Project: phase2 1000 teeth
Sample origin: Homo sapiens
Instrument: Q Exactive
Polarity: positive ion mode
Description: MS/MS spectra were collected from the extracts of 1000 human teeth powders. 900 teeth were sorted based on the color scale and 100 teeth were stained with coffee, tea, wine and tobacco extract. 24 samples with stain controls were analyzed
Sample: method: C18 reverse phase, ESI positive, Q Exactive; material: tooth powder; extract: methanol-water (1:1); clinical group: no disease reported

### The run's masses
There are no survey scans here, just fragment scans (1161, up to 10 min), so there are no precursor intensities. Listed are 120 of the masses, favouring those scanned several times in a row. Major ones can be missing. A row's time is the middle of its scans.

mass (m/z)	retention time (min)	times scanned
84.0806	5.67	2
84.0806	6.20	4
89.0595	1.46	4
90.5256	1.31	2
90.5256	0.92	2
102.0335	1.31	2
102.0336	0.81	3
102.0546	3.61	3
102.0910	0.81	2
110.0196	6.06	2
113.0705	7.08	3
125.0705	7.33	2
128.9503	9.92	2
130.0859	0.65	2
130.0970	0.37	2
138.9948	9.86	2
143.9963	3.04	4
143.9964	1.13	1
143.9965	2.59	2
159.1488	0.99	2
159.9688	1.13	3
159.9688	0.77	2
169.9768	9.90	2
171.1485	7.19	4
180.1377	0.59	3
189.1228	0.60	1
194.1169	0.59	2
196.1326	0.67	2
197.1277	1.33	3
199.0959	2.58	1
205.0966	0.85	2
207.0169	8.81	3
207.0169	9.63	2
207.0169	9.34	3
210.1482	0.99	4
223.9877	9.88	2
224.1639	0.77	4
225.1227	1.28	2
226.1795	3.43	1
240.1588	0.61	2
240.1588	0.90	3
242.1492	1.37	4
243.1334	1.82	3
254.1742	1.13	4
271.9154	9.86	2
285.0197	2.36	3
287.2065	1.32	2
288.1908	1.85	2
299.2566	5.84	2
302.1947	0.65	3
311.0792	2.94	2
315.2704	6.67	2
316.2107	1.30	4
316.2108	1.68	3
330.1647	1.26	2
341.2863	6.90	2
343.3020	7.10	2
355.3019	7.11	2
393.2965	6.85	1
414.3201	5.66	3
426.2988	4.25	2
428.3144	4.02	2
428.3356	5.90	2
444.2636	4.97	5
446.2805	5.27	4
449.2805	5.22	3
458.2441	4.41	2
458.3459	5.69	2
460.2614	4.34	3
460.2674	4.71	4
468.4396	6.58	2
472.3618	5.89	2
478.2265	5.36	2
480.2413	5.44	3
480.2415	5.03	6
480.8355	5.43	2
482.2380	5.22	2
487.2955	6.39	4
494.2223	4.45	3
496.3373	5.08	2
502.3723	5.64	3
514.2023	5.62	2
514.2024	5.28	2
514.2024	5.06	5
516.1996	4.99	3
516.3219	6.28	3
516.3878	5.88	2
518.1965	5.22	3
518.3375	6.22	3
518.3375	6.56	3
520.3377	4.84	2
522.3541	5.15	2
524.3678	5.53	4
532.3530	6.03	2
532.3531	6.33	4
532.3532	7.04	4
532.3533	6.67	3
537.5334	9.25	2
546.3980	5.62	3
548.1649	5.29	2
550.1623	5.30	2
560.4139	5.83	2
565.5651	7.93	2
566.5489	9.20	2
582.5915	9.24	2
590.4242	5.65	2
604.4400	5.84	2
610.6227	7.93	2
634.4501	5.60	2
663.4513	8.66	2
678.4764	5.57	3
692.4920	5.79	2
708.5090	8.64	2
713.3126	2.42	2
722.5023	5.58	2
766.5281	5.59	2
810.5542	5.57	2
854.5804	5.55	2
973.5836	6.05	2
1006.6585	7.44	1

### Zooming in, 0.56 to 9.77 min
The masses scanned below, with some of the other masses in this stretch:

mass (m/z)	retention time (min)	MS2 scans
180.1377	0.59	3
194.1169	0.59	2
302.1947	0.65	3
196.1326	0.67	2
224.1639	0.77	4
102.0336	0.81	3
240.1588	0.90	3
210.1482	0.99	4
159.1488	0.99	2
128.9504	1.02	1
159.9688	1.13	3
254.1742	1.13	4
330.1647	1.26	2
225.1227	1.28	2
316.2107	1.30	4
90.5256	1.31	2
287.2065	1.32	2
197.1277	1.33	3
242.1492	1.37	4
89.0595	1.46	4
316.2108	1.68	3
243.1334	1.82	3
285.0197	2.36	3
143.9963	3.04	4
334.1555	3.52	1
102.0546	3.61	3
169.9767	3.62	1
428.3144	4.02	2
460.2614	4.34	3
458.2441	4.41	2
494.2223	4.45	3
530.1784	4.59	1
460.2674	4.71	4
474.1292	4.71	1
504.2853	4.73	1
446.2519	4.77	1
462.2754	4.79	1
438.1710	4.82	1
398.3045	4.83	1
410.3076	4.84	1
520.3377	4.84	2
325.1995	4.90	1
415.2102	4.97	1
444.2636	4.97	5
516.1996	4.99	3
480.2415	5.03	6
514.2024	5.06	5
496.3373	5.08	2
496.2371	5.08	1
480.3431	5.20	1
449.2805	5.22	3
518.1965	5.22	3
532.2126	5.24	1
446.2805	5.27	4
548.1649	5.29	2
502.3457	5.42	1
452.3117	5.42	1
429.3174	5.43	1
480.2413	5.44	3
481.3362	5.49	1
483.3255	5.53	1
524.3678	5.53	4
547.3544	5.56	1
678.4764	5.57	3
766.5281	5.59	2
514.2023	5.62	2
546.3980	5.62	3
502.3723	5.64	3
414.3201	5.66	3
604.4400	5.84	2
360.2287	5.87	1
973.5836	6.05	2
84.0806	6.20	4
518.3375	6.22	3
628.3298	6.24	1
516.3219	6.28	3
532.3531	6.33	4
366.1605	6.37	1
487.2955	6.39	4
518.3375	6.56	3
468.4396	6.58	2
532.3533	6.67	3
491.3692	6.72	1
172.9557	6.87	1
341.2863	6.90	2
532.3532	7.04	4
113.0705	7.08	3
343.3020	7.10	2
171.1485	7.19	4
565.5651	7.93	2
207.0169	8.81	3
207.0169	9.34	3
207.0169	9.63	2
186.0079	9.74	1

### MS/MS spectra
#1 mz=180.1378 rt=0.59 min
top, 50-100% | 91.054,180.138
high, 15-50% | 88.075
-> The ion is C11H18NO+. Class: Benzene and substituted derivatives.
Peaks:
180.138 C11H18NO+ (precursor)
91.054 C7H7+
88.075 C4H10NO+

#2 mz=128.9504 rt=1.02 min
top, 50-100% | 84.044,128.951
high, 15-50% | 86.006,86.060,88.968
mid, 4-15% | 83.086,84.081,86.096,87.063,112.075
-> No formula scored well. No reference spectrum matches.

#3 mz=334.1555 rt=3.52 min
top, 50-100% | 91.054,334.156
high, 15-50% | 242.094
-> Ion formula probably C19H25ClNO2+.
Peaks:
334.156 C19H25ClNO2+ (precursor)
242.094 C12H17ClNO2+
91.054 C7H7+

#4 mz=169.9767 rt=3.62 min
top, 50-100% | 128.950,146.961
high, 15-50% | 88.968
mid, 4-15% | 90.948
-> Likely inorganic or metal-containing ion.

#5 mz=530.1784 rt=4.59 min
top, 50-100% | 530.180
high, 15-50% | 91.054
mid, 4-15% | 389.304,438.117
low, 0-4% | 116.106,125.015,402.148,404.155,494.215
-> Low-mass fragments fit 116.106 C6H14NO+, 91.054 C7H7+. No formula scored well. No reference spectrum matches.

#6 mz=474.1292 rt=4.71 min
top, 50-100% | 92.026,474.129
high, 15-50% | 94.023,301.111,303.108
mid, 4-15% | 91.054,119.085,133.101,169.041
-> Low-mass fragments fit 133.101 C10H13+, 119.085 C9H11+, 91.054 C7H7+. No formula scored well. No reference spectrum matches.

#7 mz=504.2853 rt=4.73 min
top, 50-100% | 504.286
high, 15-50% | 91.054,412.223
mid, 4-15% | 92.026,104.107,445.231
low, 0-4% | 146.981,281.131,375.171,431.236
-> Low-mass fragments fit 104.107 C5H14NO+, 91.054 C7H7+. No formula scored well. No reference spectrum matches.

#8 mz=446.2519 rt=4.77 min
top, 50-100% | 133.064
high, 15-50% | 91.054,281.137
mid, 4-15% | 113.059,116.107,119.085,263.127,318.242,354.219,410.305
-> Likely formula C25H32O6 ([M+NH4]+, ion C25H36NO6+).
Peaks:
318.242 C20H32NO2+
281.137 C15H21O5+
263.127 C15H19O4+
133.064 C9H9O+
119.085 C9H11+
113.059 C6H9O2+
91.054 C7H7+
Ranked candidates for C25H32O6 [M+NH4]+:
Cc1ccc(C2OC3COC(c4ccc(C(C)C)cc4)OC3C(C(O)CO)O2)cc1C: 17%
Cc1ccc(C2OCC3OC(c4ccc(C(C)C)cc4)OC(C(O)CO)C3O2)cc1C: 10%
Cc1ccc(C2OC(C(O)CO)C3OC(c4ccc(C)c(C)c4)OC(C)C3O2)cc1C: 5%
none of these: 68%

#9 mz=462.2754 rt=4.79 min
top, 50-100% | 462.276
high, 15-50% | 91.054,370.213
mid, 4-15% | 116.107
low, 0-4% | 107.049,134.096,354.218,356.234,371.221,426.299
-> Ion formula probably C28H41KNO2+. This ion alone may not settle the call.
Peaks:
462.276 C28H41KNO2+ (precursor)
371.221 C21H34KNO2+•
370.213 C21H33KNO2+
356.234 C21H35KNO+
354.218 C21H33KNO+
134.096 C9H12N+
116.107 C6H14NO+
107.049 C7H7O+
91.054 C7H7+

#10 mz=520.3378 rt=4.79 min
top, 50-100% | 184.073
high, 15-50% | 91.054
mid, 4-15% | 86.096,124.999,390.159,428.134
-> Probably LPC 18:2, C26H50NO7P, as [M+H]+.
Peaks:
184.073 C5H15NO4P+
124.999 C2H6O4P+
91.054 C7H7+
86.096 C5H12N+

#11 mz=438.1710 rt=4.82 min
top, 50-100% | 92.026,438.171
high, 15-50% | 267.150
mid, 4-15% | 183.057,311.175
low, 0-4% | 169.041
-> No formula scored well. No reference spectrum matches.

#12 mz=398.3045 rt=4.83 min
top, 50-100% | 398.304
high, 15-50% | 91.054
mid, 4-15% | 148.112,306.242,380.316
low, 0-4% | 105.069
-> Likely formula C26H40NO2 ([M]+, ion C26H40NO2+). Class: Benzene and substituted derivatives.
Peaks:
398.304 C26H40NO2+ (precursor)
306.242 C19H32NO2+
148.112 C10H14N+
105.069 C8H9+
91.054 C7H7+
Ranked candidates for C26H40NO2 [M]+:
CC(C)CC(C)(C)c1ccc(OCCOCC[N+](C)(C)Cc2ccccc2)cc1: 24%
none of these: 76%

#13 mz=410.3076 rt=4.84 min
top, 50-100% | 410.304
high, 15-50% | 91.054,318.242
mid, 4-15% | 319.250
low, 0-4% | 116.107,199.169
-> Low-mass fragments fit 116.107 C6H14NO+, 91.054 C7H7+. Tentative formulas, best first: C24H44NO2S+, score 0.38. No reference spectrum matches.

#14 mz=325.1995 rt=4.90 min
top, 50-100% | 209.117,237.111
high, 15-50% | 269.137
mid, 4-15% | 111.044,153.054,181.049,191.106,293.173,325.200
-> Likely formula C18H28O5 ([M+H]+, ion C18H29O5+).
Peaks:
325.200 C18H29O5+ (precursor)
293.173 C17H25O4+
269.137 C14H21O5+
237.111 C13H17O4+
209.117 C12H17O3+
191.106 C12H15O2+
181.049 C9H9O4+
153.054 C8H9O3+
111.044 C6H7O2+

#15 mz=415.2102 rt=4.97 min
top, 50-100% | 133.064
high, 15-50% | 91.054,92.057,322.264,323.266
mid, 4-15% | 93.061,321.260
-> [M+H]+ of C24H30O6; a weak lead is Dimethyldibenzylidene sorbitol, Cc1ccc(C2OC3COC(c4ccc(C)c(C)c4)OC3C(C(O)CO)O2)cc1C or something close to it.
Peaks:
133.064 C9H9O+
91.054 C7H7+
Ranked candidates for C24H30O6 [M+H]+:
Dimethyldibenzylidene sorbitol, Cc1ccc(C2OC3COC(c4ccc(C)c(C)c4)OC3C(C(O)CO)O2)cc1C: 24%
Cc1cc(C)cc(C2OC3COC(c4cc(C)cc(C)c4)OC3C(C(O)CO)O2)c1: 8%
CCc1ccc(C2OC3COC(c4ccc(CC)cc4)OC3C(C(O)CO)O2)cc1: 6%
Cc1ccc(C2OC3COC(c4ccc(C)cc4C)OC3C(C(O)CO)O2)c(C)c1: 5%
Cc1ccc(C2OCC(C(O)C(O)C3COC(c4ccc(C)c(C)c4)O3)O2)cc1C: 5%
none of these: 52%

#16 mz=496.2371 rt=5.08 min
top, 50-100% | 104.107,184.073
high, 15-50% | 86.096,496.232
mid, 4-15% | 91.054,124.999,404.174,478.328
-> Low-mass fragments fit 104.107 C5H14NO+, 91.054 C7H7+, 86.096 C5H12N+. No formula scored well. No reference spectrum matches.

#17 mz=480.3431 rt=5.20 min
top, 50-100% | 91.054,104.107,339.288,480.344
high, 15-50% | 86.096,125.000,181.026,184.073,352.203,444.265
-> Likely formula C24H50NO6P ([M+H]+, ion C24H51NO6P+). Class: Glycerophospholipids.
Peaks:
480.344 C24H51NO6P+ (precursor)
339.288 C21H39O3+
184.073 C5H15NO4P+
181.026 C5H10O5P+
125.000 C2H6O4P+
104.107 C5H14NO+
91.054 C7H7+
86.096 C5H12N+

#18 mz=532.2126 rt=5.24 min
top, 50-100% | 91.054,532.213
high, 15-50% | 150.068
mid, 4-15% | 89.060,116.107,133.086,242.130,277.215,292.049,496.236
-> Precursor loses HCl to 496.236. Low-mass fragments fit 133.086 C6H13O3+, 116.107 C6H14NO+, 91.054 C7H7+, 89.060 C4H9O2+. No formula scored well. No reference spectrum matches.

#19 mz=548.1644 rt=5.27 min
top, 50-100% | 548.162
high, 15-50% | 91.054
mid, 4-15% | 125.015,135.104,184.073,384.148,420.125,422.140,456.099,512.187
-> Precursor loses HCl to 512.187. Low-mass fragments fit 91.054 C7H7+. No formula scored well. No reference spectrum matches.

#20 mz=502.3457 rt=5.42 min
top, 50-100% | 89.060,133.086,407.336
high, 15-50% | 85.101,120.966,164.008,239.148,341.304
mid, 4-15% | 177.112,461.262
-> Low-mass fragments fit 133.086 C6H13O3+, 89.060 C4H9O2+, 85.101 C6H13+. No formula scored well. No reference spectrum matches.

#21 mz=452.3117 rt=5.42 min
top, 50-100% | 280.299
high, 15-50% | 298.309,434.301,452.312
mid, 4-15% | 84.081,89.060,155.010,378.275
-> A weak lead: LPE O-17:1, C22H46NO6P, [M+H]+.
Peaks:
452.312 C22H47NO6P+ (precursor)
434.301 C22H45NO5P+
378.275 C19H41NO4P+
298.309 C19H40NO+
280.299 C19H38N+
155.010 C3H8O5P+
84.081 C5H10N+

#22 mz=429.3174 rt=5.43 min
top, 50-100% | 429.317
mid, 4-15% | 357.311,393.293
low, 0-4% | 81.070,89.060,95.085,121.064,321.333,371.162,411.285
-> Ion formula probably C22H46NaO6+. This scan alone may not settle the call.

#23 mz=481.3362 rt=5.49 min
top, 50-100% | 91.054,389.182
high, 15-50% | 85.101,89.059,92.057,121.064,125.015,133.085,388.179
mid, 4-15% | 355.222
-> Low-mass fragments fit 133.085 C6H13O3+, 121.064 C8H9O+, 91.054 C7H7+, 89.059 C4H9O2+, 85.101 C6H13+. No formula scored well. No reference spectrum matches.

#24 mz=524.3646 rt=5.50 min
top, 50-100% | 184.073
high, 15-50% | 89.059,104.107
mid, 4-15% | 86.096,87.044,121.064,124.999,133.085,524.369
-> Low-mass fragments fit 133.085 C6H13O3+, 121.064 C8H9O+, 104.107 C5H14NO+, 89.059 C4H9O2+, 86.096 C5H12N+. No formula scored well. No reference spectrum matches.

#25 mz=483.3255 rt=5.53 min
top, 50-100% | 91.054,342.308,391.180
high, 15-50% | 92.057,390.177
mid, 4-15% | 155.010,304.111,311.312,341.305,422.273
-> Precursor loses C2H8NO4P to 342.308. Low-mass fragments fit 91.054 C7H7+. No formula scored well. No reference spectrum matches.

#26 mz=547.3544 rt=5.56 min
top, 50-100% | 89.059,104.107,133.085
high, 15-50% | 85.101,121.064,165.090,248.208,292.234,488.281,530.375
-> A weak lead: LPC 18:0, C26H54NO7P, [M+Na]+. What was isolated is the M+1 isotope of that ion.

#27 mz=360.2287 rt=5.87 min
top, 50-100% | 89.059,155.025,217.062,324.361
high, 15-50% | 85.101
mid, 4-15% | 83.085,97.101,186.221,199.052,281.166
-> Likely formula C19H31ClO3 ([M+NH4]+, ion C19H35ClNO3+).
Peaks:
281.166 C17H26ClO+
217.062 C10H14ClO3+
186.221 C12H28N+
155.025 C8H8ClO+
97.101 C7H13+
85.101 C6H13+
83.085 C6H11+
Ranked candidates for C19H31ClO3 [M+NH4]+:
2-[2-(2-chloro-4-nonylphenoxy)ethoxy]ethanol, CCCCCCCCCc1ccc(OCCOCCO)c(Cl)c1: 34%
CCCCCCC(C)(C)c1ccc(OCCOCCO)c(Cl)c1 (in silico): 4%
none of these: 62%

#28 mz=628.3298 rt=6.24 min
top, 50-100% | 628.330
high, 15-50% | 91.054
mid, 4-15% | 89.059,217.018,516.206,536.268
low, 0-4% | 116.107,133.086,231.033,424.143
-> Tentative formulas, best first: C31H50NO12+, score 0.73. If C31H50NO12+: fragment formulas: 536.268 C24H42NO12+, 516.206 C23H34NO12+, 424.143 C16H26NO12+, 133.086 C6H13O3+, 91.054 C7H7+, 89.059 C4H9O2+. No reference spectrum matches.

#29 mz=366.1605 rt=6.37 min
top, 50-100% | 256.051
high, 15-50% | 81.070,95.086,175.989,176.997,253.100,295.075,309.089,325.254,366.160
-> Low-mass fragments fit 95.086 C7H11+, 81.070 C6H9+. No formula scored well. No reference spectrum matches.

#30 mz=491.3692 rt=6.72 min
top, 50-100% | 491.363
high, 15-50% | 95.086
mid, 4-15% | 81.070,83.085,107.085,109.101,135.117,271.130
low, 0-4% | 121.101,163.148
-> Low-mass fragments fit 163.148 C12H19+, 135.117 C10H15+, 121.101 C9H13+, 109.101 C8H13+, 107.085 C8H11+, 95.086 C7H11+, 83.085 C6H11+, 81.070 C6H9+. No formula scored well. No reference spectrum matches.

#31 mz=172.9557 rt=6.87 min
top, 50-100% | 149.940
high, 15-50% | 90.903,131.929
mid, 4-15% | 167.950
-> Likely inorganic or metal-containing ion.

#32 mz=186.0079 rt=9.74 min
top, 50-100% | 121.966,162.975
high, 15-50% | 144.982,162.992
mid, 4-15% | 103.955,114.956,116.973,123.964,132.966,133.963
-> Likely inorganic or metal-containing ion.

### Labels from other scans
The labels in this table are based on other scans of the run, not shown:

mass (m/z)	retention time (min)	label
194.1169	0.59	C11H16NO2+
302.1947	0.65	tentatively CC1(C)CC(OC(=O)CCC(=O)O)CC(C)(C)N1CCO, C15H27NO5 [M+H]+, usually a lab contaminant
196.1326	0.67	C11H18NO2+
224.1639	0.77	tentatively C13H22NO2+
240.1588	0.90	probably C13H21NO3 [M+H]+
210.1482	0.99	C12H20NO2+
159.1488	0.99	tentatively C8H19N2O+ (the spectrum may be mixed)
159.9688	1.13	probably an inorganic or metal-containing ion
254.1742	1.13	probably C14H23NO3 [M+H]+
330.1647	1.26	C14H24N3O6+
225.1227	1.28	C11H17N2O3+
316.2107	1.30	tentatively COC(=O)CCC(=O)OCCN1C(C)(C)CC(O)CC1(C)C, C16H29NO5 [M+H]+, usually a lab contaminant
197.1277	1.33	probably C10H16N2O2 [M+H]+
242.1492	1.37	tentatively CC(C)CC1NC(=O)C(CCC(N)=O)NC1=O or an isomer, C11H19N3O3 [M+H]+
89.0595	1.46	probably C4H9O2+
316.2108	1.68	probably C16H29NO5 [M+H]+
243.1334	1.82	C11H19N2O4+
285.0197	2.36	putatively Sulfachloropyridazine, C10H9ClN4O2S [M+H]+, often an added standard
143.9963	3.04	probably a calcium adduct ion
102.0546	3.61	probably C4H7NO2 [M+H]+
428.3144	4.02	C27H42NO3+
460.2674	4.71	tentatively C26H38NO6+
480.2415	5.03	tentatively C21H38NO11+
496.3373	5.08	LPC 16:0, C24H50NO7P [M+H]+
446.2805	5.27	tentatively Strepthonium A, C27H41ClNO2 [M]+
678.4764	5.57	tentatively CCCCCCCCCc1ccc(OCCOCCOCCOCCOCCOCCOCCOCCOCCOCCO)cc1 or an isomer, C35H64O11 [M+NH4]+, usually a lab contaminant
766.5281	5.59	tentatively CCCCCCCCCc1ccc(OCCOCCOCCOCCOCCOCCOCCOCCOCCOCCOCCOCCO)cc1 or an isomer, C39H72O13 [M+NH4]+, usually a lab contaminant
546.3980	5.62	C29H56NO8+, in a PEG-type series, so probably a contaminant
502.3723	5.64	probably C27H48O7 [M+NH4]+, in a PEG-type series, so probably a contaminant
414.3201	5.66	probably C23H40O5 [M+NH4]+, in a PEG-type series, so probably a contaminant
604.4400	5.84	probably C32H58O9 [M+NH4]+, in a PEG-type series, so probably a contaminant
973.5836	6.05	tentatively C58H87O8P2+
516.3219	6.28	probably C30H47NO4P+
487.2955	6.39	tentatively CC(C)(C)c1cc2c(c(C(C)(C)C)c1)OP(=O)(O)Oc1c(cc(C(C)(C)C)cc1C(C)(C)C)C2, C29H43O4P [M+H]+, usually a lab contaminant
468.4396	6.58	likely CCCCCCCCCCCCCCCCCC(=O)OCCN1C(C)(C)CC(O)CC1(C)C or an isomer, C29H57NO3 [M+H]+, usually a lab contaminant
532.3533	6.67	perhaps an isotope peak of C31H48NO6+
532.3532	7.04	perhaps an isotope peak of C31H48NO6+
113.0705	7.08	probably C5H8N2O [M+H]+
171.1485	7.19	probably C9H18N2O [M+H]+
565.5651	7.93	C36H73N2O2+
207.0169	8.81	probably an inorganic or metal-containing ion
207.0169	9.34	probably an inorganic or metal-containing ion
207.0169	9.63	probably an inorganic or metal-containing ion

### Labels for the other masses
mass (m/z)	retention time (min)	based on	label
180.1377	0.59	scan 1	C11H18NO+
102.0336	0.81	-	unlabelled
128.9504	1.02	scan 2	unlabelled
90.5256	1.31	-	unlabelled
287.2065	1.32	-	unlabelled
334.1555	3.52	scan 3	tentatively C19H25ClNO2+
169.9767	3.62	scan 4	probably an inorganic or metal-containing ion
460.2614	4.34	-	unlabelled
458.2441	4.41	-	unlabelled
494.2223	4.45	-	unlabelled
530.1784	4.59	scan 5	unlabelled
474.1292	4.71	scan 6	unlabelled
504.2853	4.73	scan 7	unlabelled
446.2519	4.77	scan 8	probably C25H32O6 [M+NH4]+
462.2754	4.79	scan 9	tentatively C28H41KNO2+
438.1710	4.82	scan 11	unlabelled
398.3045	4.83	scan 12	probably C26H40NO2 [M]+
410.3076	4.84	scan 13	unlabelled
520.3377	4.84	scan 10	likely LPC 18:2, C26H50NO7P [M+H]+
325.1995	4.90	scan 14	probably C18H28O5 [M+H]+
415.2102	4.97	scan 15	tentatively Dimethyldibenzylidene sorbitol or an isomer, C24H30O6 [M+H]+
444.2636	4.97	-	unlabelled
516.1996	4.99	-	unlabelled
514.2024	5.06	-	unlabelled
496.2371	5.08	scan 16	unlabelled
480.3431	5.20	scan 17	probably C24H50NO6P [M+H]+
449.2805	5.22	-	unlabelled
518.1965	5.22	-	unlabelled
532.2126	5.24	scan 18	unlabelled
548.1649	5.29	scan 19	unlabelled
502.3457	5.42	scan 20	unlabelled
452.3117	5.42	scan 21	tentatively LPE O-17:1, C22H46NO6P [M+H]+
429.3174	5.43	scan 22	tentatively C22H46NaO6+
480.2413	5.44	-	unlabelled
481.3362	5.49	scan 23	unlabelled
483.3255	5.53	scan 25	unlabelled
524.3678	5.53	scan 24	unlabelled
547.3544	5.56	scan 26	perhaps an isotope peak of C26H54NNaO7P+
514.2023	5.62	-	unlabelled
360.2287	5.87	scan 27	probably C19H31ClO3 [M+NH4]+, in a PEG-type series, so probably a contaminant
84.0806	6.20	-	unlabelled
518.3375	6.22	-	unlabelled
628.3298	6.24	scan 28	unlabelled
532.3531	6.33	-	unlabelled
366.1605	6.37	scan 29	unlabelled
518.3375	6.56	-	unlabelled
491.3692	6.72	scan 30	unlabelled
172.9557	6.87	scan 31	probably an inorganic or metal-containing ion
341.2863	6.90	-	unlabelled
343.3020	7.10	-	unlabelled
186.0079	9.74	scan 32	probably an inorganic or metal-containing ion